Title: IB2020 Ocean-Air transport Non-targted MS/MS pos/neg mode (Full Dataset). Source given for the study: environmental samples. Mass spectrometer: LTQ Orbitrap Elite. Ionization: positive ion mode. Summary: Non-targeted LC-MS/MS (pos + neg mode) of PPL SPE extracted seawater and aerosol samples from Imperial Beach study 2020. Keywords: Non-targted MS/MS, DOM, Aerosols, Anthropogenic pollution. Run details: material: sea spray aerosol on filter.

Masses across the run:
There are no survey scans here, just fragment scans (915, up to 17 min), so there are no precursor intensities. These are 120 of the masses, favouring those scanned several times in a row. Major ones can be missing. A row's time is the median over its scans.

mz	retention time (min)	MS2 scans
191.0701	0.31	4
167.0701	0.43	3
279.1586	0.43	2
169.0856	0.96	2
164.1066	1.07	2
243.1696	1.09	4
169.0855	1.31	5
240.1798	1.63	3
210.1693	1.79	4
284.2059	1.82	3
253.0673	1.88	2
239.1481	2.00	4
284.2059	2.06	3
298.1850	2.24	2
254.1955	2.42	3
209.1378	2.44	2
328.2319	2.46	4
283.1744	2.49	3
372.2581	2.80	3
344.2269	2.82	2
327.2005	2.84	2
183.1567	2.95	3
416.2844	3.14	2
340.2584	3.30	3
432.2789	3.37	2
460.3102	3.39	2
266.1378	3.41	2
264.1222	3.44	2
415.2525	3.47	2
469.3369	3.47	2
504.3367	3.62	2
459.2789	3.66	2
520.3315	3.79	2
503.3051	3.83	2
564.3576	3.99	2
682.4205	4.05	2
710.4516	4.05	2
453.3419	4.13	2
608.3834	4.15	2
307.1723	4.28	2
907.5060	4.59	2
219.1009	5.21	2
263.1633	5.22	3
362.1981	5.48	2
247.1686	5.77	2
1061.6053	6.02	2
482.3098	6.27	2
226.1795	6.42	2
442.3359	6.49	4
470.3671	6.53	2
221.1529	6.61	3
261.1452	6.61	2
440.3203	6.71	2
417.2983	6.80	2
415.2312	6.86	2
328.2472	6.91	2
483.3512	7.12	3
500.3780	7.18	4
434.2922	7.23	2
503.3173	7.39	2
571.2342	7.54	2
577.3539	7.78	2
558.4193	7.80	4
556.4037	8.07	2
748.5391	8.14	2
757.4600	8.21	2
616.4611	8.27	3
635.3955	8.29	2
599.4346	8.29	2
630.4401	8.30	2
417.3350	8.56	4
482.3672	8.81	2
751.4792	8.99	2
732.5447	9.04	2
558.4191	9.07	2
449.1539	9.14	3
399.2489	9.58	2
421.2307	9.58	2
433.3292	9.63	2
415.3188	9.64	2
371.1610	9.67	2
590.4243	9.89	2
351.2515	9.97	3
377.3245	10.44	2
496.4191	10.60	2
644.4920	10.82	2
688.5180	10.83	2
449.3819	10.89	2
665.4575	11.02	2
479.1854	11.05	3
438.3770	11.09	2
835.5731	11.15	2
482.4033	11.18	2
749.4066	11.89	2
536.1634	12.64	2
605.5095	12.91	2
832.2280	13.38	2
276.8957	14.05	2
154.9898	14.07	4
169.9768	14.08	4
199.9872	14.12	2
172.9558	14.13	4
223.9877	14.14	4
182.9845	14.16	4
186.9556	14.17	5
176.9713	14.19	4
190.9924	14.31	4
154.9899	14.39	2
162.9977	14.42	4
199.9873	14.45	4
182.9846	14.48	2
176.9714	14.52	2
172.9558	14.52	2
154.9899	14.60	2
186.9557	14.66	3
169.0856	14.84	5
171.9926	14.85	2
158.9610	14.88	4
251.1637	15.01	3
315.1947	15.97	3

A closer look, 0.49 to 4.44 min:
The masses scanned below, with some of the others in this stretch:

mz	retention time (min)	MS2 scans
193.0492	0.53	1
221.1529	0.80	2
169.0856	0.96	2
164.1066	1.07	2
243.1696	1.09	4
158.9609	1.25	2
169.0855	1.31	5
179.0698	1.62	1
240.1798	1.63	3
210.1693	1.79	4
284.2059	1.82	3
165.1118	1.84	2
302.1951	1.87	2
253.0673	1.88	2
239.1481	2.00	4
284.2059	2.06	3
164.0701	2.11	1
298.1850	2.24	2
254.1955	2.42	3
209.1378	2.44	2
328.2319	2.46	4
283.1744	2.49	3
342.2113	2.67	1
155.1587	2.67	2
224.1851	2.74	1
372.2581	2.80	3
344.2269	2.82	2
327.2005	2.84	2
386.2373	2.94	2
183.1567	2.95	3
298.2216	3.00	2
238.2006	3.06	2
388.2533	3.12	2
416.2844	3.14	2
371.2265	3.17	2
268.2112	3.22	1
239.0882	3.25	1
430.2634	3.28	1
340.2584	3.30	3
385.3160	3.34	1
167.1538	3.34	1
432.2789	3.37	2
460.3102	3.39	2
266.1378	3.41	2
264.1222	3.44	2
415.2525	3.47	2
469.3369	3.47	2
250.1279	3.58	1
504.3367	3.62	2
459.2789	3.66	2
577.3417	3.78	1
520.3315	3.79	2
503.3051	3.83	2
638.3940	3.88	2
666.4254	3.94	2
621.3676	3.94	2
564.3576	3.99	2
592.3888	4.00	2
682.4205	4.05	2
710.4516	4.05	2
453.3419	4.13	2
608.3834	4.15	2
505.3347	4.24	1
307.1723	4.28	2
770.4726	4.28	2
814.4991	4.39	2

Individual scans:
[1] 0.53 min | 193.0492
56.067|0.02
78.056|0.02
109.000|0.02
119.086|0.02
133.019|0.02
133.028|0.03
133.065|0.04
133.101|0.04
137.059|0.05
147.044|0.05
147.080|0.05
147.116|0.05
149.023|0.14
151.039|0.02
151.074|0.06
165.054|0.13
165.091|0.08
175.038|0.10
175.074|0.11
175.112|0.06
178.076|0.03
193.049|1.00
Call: Composition C10H9O4+; not identified further.

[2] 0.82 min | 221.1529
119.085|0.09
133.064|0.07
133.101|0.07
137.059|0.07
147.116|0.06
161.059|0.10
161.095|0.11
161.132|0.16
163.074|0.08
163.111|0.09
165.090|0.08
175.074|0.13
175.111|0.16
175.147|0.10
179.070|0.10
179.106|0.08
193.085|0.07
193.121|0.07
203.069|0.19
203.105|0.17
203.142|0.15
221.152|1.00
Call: Composition C14H21O2+; not identified further.
Peak formulas, by exact mass:
119.085: C9H11+
133.064: C9H9O+ (C5H12O lost)
133.101: C10H13+ (C4H8O2 lost)
137.059: C8H9O2+ (C6H12 lost)
147.116: C11H15+ (C3H6O2 lost)
161.095: C11H13O+ (C3H8O lost)
161.132: C12H17+ (C2H4O2 lost)
163.074: C10H11O2+ (C4H10 lost)
163.111: C11H15O+ (C3H6O lost)
165.090: C10H13O2+ (C4H8 lost)
175.111: C12H15O+ (C2H6O lost)
175.147: C13H19+ (CH2O2 lost)
179.106: C11H15O2+ (C3H6 lost)
193.121: C12H17O2+ (C2H4 lost)
203.142: C14H19O+ (H2O lost)
221.152: C14H21O2+ precursor

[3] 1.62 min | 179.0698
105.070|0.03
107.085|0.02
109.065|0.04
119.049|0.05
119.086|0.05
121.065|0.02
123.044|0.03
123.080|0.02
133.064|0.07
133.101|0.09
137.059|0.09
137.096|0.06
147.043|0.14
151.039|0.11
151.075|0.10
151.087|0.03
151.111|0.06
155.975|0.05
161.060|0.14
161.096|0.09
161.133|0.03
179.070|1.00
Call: Composition C10H11O3+; not identified further.
Possible structures for C10H10O3 [M+H]+ (probability):
0.04 3-(3-hydroxy-4-methoxyphenyl)prop-2-enal, COc1ccc(C=CC=O)cc1O
0.04 Coniferyl aldehyde, COc1cc(C=CC=O)ccc1O
0.04 Osmundacetone, CC(=O)C=Cc1ccc(O)c(O)c1
0.88 something else
Peak formulas, by exact mass:
105.070: C8H9+ (C2H2O3 lost)
107.085: C8H11+ (C2O3 lost)
109.065: C7H9O+ (C3H2O2 lost)
119.049: C8H7O+ (C2H4O2 lost)
123.044: C7H7O2+ (C3H4O lost)
123.080: C8H11O+ (C2O2 lost)
133.064: C9H9O+ (CH2O2 lost)
137.059: C8H9O2+ (C2H2O lost)
147.043: C9H7O2+ (CH4O lost)
151.039: C8H7O3+ (C2H4 lost)
151.075: C9H11O2+ (CO lost)
161.060: C10H9O2+ (H2O lost)
179.070: C10H11O3+ precursor

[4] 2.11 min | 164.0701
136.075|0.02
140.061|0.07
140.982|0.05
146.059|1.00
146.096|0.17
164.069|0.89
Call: Composition C9H10NO2+; not identified further.
Possible structures for C9H9NO2 [M+H]+ (probability):
0.22 3-hydroxy-3-methyloxindole, CC1(O)C(=O)Nc2ccccc21
0.78 something else
Peak formulas, by exact mass:
146.059: C9H8NO+ (H2O lost)
164.069: C9H10NO2+ precursor

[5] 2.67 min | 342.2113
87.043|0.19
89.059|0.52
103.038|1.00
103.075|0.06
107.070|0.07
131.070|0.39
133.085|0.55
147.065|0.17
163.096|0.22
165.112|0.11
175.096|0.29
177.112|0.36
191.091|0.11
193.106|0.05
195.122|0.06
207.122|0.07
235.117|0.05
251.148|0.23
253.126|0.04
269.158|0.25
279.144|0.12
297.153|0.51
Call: Tentatively CCOC(=O)COCCOCCOCCOCCOCCO or a related isomer (C14H28O8, [M+NH4]+).
Possible structures for C14H28O8 [M+NH4]+ (probability):
0.42 CCOC(=O)COCCOCCOCCOCCOCCO
0.58 something else
Peak formulas, by exact mass:
87.043: C4H7O2+
89.059: C4H9O2+
103.038: C4H7O3+
103.075: C5H11O2+
107.070: C4H11O3+
131.070: C6H11O3+
133.085: C6H13O3+
147.065: C6H11O4+
163.096: C7H15O4+
165.112: C7H17O4+
175.096: C8H15O4+
177.112: C8H17O4+
193.106: C8H17O5+
195.122: C8H19O5+
207.122: C9H19O5+
251.148: C11H23O6+ (C3H9NO2 lost)
253.126: C10H21O7+ (C4H11NO lost)
269.158: C11H25O7+ (C3H7NO lost)
279.144: C12H23O7+
297.153: C12H25O8+ (C2H7N lost)

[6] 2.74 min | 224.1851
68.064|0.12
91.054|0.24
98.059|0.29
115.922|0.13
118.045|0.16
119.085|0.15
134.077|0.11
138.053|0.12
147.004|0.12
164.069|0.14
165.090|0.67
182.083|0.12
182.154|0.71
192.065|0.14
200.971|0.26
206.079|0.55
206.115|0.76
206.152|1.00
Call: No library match. Formula: undetermined.

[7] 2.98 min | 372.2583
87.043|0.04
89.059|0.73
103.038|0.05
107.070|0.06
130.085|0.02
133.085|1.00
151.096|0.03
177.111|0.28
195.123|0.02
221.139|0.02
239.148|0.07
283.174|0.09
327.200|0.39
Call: C16H38NO8+; most likely C16H34O8 as [M+NH4]+. No structure assigned.
Peak formulas, by exact mass:
89.059: C4H9O2+
103.038: C4H7O3+
107.070: C4H11O3+
133.085: C6H13O3+
177.111: C8H17O4+
239.148: C10H23O6+
283.174: C12H27O7+ (C4H11NO lost)
327.200: C14H31O8+ (C2H7N lost)

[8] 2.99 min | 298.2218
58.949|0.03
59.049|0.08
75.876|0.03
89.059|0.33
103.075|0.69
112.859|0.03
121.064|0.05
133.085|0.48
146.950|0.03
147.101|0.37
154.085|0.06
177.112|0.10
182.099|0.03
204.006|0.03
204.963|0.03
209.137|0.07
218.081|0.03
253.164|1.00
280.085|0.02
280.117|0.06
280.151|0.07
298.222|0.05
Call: Ion formula probably C13H32NO6+.
Peak formulas, by exact mass:
59.049: C3H7O+
89.059: C4H9O2+
103.075: C5H11O2+
121.064: C8H9O+
133.085: C6H13O3+
147.101: C7H15O3+
154.085: C8H12NO2+
209.137: C9H21O5+ (C4H11NO lost)
253.164: C11H25O6+ (C2H7N lost)
298.222: C13H32NO6+ precursor

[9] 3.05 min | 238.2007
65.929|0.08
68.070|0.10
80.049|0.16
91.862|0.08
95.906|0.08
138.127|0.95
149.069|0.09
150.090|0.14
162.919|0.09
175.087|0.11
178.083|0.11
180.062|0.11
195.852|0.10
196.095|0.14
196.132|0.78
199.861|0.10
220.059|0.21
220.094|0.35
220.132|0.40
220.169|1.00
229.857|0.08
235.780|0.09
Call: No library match. Formula: undetermined.

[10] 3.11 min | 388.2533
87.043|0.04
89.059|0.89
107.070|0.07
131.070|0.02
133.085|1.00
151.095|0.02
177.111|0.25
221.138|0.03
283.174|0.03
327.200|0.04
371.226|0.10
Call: [M+NH4]+ of C16H34O9: Octaethylene glycol, OCCOCCOCCOCCOCCOCCOCCOCCO.
Possible structures for C16H34O9 [M+NH4]+ (probability):
0.90 Octaethylene glycol, OCCOCCOCCOCCOCCOCCOCCOCCO
0.10 something else
Peak formulas, by exact mass:
87.043: C4H7O2+
89.059: C4H9O2+ (piece *CCOCCO)
107.070: C4H11O3+ (piece *OCCOCCO)
133.085: C6H13O3+ (piece *CCOCCOCCO)
177.111: C8H17O4+ (piece *CCOCCOCCOCCO)
327.200: C14H31O8+ (piece *OCCOCCOCCOCCOCCOCCOCCO)
371.226: C16H35O9+ (NH3 lost)

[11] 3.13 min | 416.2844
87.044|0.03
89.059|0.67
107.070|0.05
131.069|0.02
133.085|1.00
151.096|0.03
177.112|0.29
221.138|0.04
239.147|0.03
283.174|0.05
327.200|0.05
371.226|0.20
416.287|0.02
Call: C18H42NO9+; most likely C18H38O9 as [M+NH4]+. No structure assigned. Class: Organooxygen compounds.
Possible structures for C18H38O9 [M+NH4]+ (probability):
0.41 3,6,9,12,15,18,21,24-octaoxahexacosan-1-ol, CCOCCOCCOCCOCCOCCOCCOCCOCCO
0.59 something else
Peak formulas, by exact mass:
89.059: C4H9O2+
107.070: C4H11O3+
133.085: C6H13O3+
177.112: C8H17O4+
283.174: C12H27O7+
327.200: C14H31O8+ (C4H11NO lost)
371.226: C16H35O9+ (C2H7N lost)
416.287: C18H42NO9+ precursor

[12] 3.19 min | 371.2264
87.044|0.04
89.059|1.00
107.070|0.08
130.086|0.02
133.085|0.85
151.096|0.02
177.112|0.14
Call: Comes out with scan 10, and together they fit one molecule, C16H34O9, as [M+NH4]+ there and [M+H]+ here. [M+H]+ of C16H34O9; best candidate, uncertain: Octaethylene glycol, OCCOCCOCCOCCOCCOCCOCCOCCO.
Possible structures for C16H34O9 [M+H]+ (probability):
0.57 Octaethylene glycol, OCCOCCOCCOCCOCCOCCOCCOCCO
0.43 something else
Peak formulas, by exact mass:
87.044: C4H7O2+
89.059: C4H9O2+
107.070: C4H11O3+
133.085: C6H13O3+
177.112: C8H17O4+

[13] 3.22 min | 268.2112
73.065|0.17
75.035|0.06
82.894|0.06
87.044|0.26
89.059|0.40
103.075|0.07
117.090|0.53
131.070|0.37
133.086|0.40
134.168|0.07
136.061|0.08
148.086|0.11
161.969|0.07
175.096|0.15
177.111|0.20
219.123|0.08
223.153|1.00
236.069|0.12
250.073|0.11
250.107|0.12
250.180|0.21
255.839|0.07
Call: C12H30NO5+; most likely C12H26O5 as [M+NH4]+. No structure assigned.
Possible structures for C12H26O5 [M+NH4]+ (probability):
0.10 3,6,9,12,15-Pentaoxaheptadecane, CCOCCOCCOCCOCCOCC
0.90 something else
Peak formulas, by exact mass:
73.065: C4H9O+
87.044: C4H7O2+
89.059: C4H9O2+
103.075: C5H11O2+
117.090: C6H13O2+
131.070: C6H11O3+
133.086: C6H13O3+
223.153: C10H23O5+ (C2H7N lost)

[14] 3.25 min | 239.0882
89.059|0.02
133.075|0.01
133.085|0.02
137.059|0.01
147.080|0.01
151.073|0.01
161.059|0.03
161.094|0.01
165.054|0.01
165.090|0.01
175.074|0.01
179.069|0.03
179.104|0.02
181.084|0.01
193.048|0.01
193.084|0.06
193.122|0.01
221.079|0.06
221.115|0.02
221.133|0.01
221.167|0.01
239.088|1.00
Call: Composition C10H16NaO5+; not identified further. A better scan would help confirm this.

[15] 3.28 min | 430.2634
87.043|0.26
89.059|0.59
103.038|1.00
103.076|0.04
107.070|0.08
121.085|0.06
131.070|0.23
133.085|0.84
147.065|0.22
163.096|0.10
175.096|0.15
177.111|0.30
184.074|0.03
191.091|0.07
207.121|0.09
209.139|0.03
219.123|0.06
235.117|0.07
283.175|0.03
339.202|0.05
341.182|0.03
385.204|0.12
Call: [M+NH4]+ of C18H36O10; best candidate, uncertain: CCOC(=O)COCCOCCOCCOCCOCCOCCOCCO.
Possible structures for C18H36O10 [M+NH4]+ (probability):
0.68 CCOC(=O)COCCOCCOCCOCCOCCOCCOCCO
0.05 COC(=O)CCOCCOCCOCCOCCOCCOCCOCCO
0.27 something else
Peak formulas, by exact mass:
87.043: C4H7O2+
89.059: C4H9O2+
103.038: C4H7O3+
107.070: C4H11O3+
121.085: C5H13O3+
131.070: C6H11O3+
133.085: C6H13O3+
147.065: C6H11O4+
163.096: C7H15O4+
175.096: C8H15O4+
177.111: C8H17O4+
191.091: C8H15O5+
207.121: C9H19O5+
235.117: C10H19O6+
385.204: C16H33O10+ (C2H7N lost)

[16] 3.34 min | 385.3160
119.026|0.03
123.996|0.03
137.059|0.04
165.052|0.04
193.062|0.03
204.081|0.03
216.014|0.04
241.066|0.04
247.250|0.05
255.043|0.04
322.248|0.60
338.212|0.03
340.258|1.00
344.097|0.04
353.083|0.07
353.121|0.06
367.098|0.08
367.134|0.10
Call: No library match. Ranked ion formulas (unconfirmed): C20H41N4O3+ 0.17. Mass differences fit C2H7N to 340.258.

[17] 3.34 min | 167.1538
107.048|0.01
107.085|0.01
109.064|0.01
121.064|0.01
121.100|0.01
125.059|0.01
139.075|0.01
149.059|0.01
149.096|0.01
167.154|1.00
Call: Composition C10H19N2+; not identified further. A better scan would help confirm this.

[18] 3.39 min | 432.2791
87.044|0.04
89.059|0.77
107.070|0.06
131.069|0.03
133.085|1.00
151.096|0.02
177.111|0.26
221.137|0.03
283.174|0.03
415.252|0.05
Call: Likely Nonaethylene glycol, OCCOCCOCCOCCOCCOCCOCCOCCOCCO (C18H38O10, [M+NH4]+). Class: Organooxygen compounds.
Possible structures for C18H38O10 [M+NH4]+ (probability):
0.88 Nonaethylene glycol, OCCOCCOCCOCCOCCOCCOCCOCCOCCO
0.12 something else
Peak formulas, by exact mass:
87.044: C4H7O2+
89.059: C4H9O2+ (piece *CCOCCO)
107.070: C4H11O3+ (piece *OCCOCCO)
133.085: C6H13O3+ (piece *CCOCCOCCO)
177.111: C8H17O4+ (piece *CCOCCOCCOCCO)
415.252: C18H39O10+ (NH3 lost)

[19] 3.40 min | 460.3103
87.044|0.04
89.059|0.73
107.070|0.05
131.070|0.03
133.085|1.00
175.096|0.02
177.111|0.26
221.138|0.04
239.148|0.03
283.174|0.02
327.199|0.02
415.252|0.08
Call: [M+NH4]+ of C20H42O10; best candidate, uncertain: PEG-10EO, CCOCCOCCOCCOCCOCCOCCOCCOCCOCCO. Class: Organooxygen compounds.
Possible structures for C20H42O10 [M+NH4]+ (probability):
0.54 PEG-10EO, CCOCCOCCOCCOCCOCCOCCOCCOCCOCCO
0.46 something else
Peak formulas, by exact mass:
87.044: C4H7O2+
89.059: C4H9O2+
107.070: C4H11O3+
133.085: C6H13O3+
177.111: C8H17O4+
415.252: C18H39O10+ (C2H7N lost)

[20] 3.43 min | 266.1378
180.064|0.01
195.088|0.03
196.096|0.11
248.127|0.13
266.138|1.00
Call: Composition C14H20NO4+; not identified further.
Peak formulas, by exact mass:
180.064: C9H10NO3+ (C5H10O lost)
195.088: C10H13NO3+•
196.096: C10H14NO3+ (C4H6O lost)
248.127: C14H18NO3+ (H2O lost)
266.138: C14H20NO4+ precursor

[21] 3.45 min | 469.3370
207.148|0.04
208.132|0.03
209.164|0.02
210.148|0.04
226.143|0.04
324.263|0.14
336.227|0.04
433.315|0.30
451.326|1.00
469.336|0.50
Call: C24H45N4O5+; most likely C24H44N4O5 as [M+H]+. No structure assigned. Class: Lactams.
Peak formulas, by exact mass:
207.148: C12H19N2O+
324.263: C18H34N3O2+
433.315: C24H41N4O3+ (2 H2O lost)
451.326: C24H43N4O4+ (H2O lost)
469.336: C24H45N4O5+ precursor

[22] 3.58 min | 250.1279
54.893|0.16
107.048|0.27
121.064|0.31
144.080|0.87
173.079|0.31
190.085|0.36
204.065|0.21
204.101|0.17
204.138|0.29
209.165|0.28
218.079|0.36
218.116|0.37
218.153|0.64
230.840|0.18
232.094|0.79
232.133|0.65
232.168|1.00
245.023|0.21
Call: Composition C10H20NO6+; not identified further. A better scan would help confirm this.

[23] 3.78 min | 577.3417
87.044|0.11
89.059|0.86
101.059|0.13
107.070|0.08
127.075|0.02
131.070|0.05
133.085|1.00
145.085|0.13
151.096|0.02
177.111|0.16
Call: Composition C25H53O14+; not identified further.
Peak formulas, by exact mass:
87.044: C4H7O2+
89.059: C4H9O2+
101.059: C5H9O2+
107.070: C4H11O3+
131.070: C6H11O3+
133.085: C6H13O3+
145.085: C7H13O3+
177.111: C8H17O4+

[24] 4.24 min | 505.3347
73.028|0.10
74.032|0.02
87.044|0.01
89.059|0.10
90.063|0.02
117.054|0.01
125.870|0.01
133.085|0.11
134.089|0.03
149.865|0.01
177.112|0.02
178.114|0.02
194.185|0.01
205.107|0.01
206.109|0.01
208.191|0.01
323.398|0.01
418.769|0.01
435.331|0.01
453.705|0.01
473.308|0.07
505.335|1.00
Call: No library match. Ranked ion formulas (unconfirmed): C26H49O9+ 0.48. Mass differences fit CH4O to 473.308. Low-mass fragments fit 133.085 C6H13O3+, 117.054 C5H9O3+, 89.059 C4H9O2+, 87.044 C4H7O2+, 73.028 C3H5O2+.

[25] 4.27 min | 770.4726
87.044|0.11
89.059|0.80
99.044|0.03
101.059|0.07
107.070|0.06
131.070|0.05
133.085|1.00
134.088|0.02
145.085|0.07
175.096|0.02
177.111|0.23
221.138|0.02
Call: C33H72NO18+; most likely C33H68O18 as [M+NH4]+. No structure assigned.
Possible structures for C33H68O18 [M+NH4]+ (probability):
0.13 OCCOCCOCCOCCOCCOCC(COCCOCCOCCOCCOCCO)OCCOCCOCCOCCOCCO
0.87 something else
Peak formulas, by exact mass:
87.044: C4H7O2+
89.059: C4H9O2+
101.059: C5H9O2+
107.070: C4H11O3+
131.070: C6H11O3+
133.085: C6H13O3+
145.085: C7H13O3+
177.111: C8H17O4+

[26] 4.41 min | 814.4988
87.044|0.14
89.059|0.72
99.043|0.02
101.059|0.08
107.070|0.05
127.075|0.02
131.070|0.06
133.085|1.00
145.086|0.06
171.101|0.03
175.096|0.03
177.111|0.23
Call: C35H76NO19+; most likely C35H72O19 as [M+NH4]+. No structure assigned.
Possible structures for C35H72O19 [M+NH4]+ (probability):
0.08 OCCOCCOCCOCCOCCOCCOCCOCCOCCOCCOCCOCCOCCOCCOCCOCCOCC(O)CO (in silico)
0.05 OCCOCCOCCOCCOCC(COCCOCCOCCO)(COCCOCCOCCOCCO)COCCOCCOCCOCCO
0.87 something else
Peak formulas, by exact mass:
87.044: C4H7O2+
89.059: C4H9O2+
101.059: C5H9O2+
107.070: C4H11O3+
131.070: C6H11O3+
133.085: C6H13O3+
145.086: C7H13O3+
177.111: C8H17O4+

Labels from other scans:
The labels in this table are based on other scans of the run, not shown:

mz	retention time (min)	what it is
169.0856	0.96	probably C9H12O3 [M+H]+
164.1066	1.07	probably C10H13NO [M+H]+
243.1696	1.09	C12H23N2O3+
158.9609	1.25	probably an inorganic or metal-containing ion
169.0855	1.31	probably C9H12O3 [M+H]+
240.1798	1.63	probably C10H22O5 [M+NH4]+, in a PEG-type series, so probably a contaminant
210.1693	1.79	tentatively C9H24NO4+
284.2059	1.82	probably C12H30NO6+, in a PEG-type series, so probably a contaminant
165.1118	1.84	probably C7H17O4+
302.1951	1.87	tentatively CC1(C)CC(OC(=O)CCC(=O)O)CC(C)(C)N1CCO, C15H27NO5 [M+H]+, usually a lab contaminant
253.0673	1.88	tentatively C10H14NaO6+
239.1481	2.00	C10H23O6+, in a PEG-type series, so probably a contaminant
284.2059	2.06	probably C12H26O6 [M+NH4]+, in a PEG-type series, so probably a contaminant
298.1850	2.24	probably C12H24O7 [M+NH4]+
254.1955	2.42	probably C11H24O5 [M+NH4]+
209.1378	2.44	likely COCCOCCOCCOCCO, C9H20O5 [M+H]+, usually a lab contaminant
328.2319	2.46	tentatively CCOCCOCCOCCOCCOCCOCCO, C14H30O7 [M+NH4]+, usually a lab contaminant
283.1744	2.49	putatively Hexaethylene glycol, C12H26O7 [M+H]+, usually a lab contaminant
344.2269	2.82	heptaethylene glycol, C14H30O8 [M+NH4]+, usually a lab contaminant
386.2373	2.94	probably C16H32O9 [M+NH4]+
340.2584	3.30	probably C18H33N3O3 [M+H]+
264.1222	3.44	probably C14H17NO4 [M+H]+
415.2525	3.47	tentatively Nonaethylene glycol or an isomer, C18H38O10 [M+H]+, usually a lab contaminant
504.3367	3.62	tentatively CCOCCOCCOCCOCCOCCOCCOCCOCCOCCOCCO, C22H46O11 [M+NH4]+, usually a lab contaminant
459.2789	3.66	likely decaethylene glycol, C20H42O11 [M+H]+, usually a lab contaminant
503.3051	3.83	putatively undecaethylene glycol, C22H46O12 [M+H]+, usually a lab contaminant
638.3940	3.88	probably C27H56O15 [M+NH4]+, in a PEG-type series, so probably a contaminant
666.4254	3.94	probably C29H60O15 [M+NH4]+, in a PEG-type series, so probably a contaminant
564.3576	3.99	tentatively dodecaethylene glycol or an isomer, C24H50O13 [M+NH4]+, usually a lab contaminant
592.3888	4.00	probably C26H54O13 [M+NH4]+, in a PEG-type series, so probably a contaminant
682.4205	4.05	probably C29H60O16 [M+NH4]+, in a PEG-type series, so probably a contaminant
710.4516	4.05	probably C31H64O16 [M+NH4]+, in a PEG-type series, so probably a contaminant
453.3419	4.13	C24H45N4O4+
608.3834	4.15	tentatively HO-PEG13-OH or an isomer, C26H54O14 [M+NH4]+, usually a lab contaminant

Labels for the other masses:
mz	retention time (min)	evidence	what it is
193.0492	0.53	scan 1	probably C10H9O4+
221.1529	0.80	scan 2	C14H21O2+
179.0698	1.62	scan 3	C10H11O3+
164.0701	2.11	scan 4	C9H10NO2+
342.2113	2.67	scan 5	tentatively CCOC(=O)COCCOCCOCCOCCOCCO or an isomer, C14H28O8 [M+NH4]+, usually a lab contaminant
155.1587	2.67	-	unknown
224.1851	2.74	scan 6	unknown
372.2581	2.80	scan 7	probably C16H34O8 [M+NH4]+, in a PEG-type series, so probably a contaminant
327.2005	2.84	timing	probably [M+H]+ of the molecule that gives 344.2269 (heptaethylene glycol), usually a lab contaminant
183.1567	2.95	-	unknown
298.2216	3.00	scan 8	tentatively C13H32NO6+
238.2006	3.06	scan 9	unknown
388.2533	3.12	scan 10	Octaethylene glycol, C16H34O9 [M+NH4]+, usually a lab contaminant
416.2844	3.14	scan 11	probably C18H38O9 [M+NH4]+, in a PEG-type series, so probably a contaminant
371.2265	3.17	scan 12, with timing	probably [M+H]+ of the molecule that gives 388.2533 (Octaethylene glycol), usually a lab contaminant
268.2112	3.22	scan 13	probably C12H26O5 [M+NH4]+
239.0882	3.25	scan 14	probably C10H16NaO5+
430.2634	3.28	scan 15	tentatively CCOC(=O)COCCOCCOCCOCCOCCOCCOCCO, C18H36O10 [M+NH4]+, usually a lab contaminant
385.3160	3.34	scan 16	unknown
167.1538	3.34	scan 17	probably C10H19N2+
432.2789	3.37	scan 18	likely Nonaethylene glycol, C18H38O10 [M+NH4]+, usually a lab contaminant
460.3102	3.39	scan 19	tentatively PEG-10EO, C20H42O10 [M+NH4]+, usually a lab contaminant
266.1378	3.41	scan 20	C14H20NO4+
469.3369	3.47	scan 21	probably C24H44N4O5 [M+H]+
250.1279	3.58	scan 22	probably C10H20NO6+
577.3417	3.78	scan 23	C25H53O14+
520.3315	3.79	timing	probably [M+NH4]+ of the molecule that gives 503.3051 (putatively undecaethylene glycol), usually a lab contaminant
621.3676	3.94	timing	probably [M+H]+ of the molecule that gives 638.3940 (C27H56O15), in a PEG-type series, so probably a contaminant
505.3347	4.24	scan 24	unknown
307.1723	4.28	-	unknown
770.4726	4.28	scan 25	probably C33H68O18 [M+NH4]+, in a PEG-type series, so probably a contaminant
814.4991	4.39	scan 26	probably C35H72O19 [M+NH4]+, in a PEG-type series, so probably a contaminant

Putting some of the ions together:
- At 2.82 min, 2 masses probably come from one molecule, heptaethylene glycol (C14H30O8), usually a lab contaminant: 344.2269 [M+NH4]+ and 327.2005 [M+H]+.
- At 3.12 min, 2 masses probably come from one molecule, Octaethylene glycol (C16H34O9), usually a lab contaminant: 388.2533 [M+NH4]+ and 371.2265 [M+H]+.
- At 3.83 min, 2 masses probably come from one molecule, putatively undecaethylene glycol (C22H46O12), usually a lab contaminant: 503.3051 [M+H]+ and 520.3315 [M+NH4]+.
- At 3.88 min, 2 masses probably come from one molecule, C27H56O15, in a PEG-type series, so probably a contaminant: 638.3940 [M+NH4]+ and 621.3676 [M+H]+.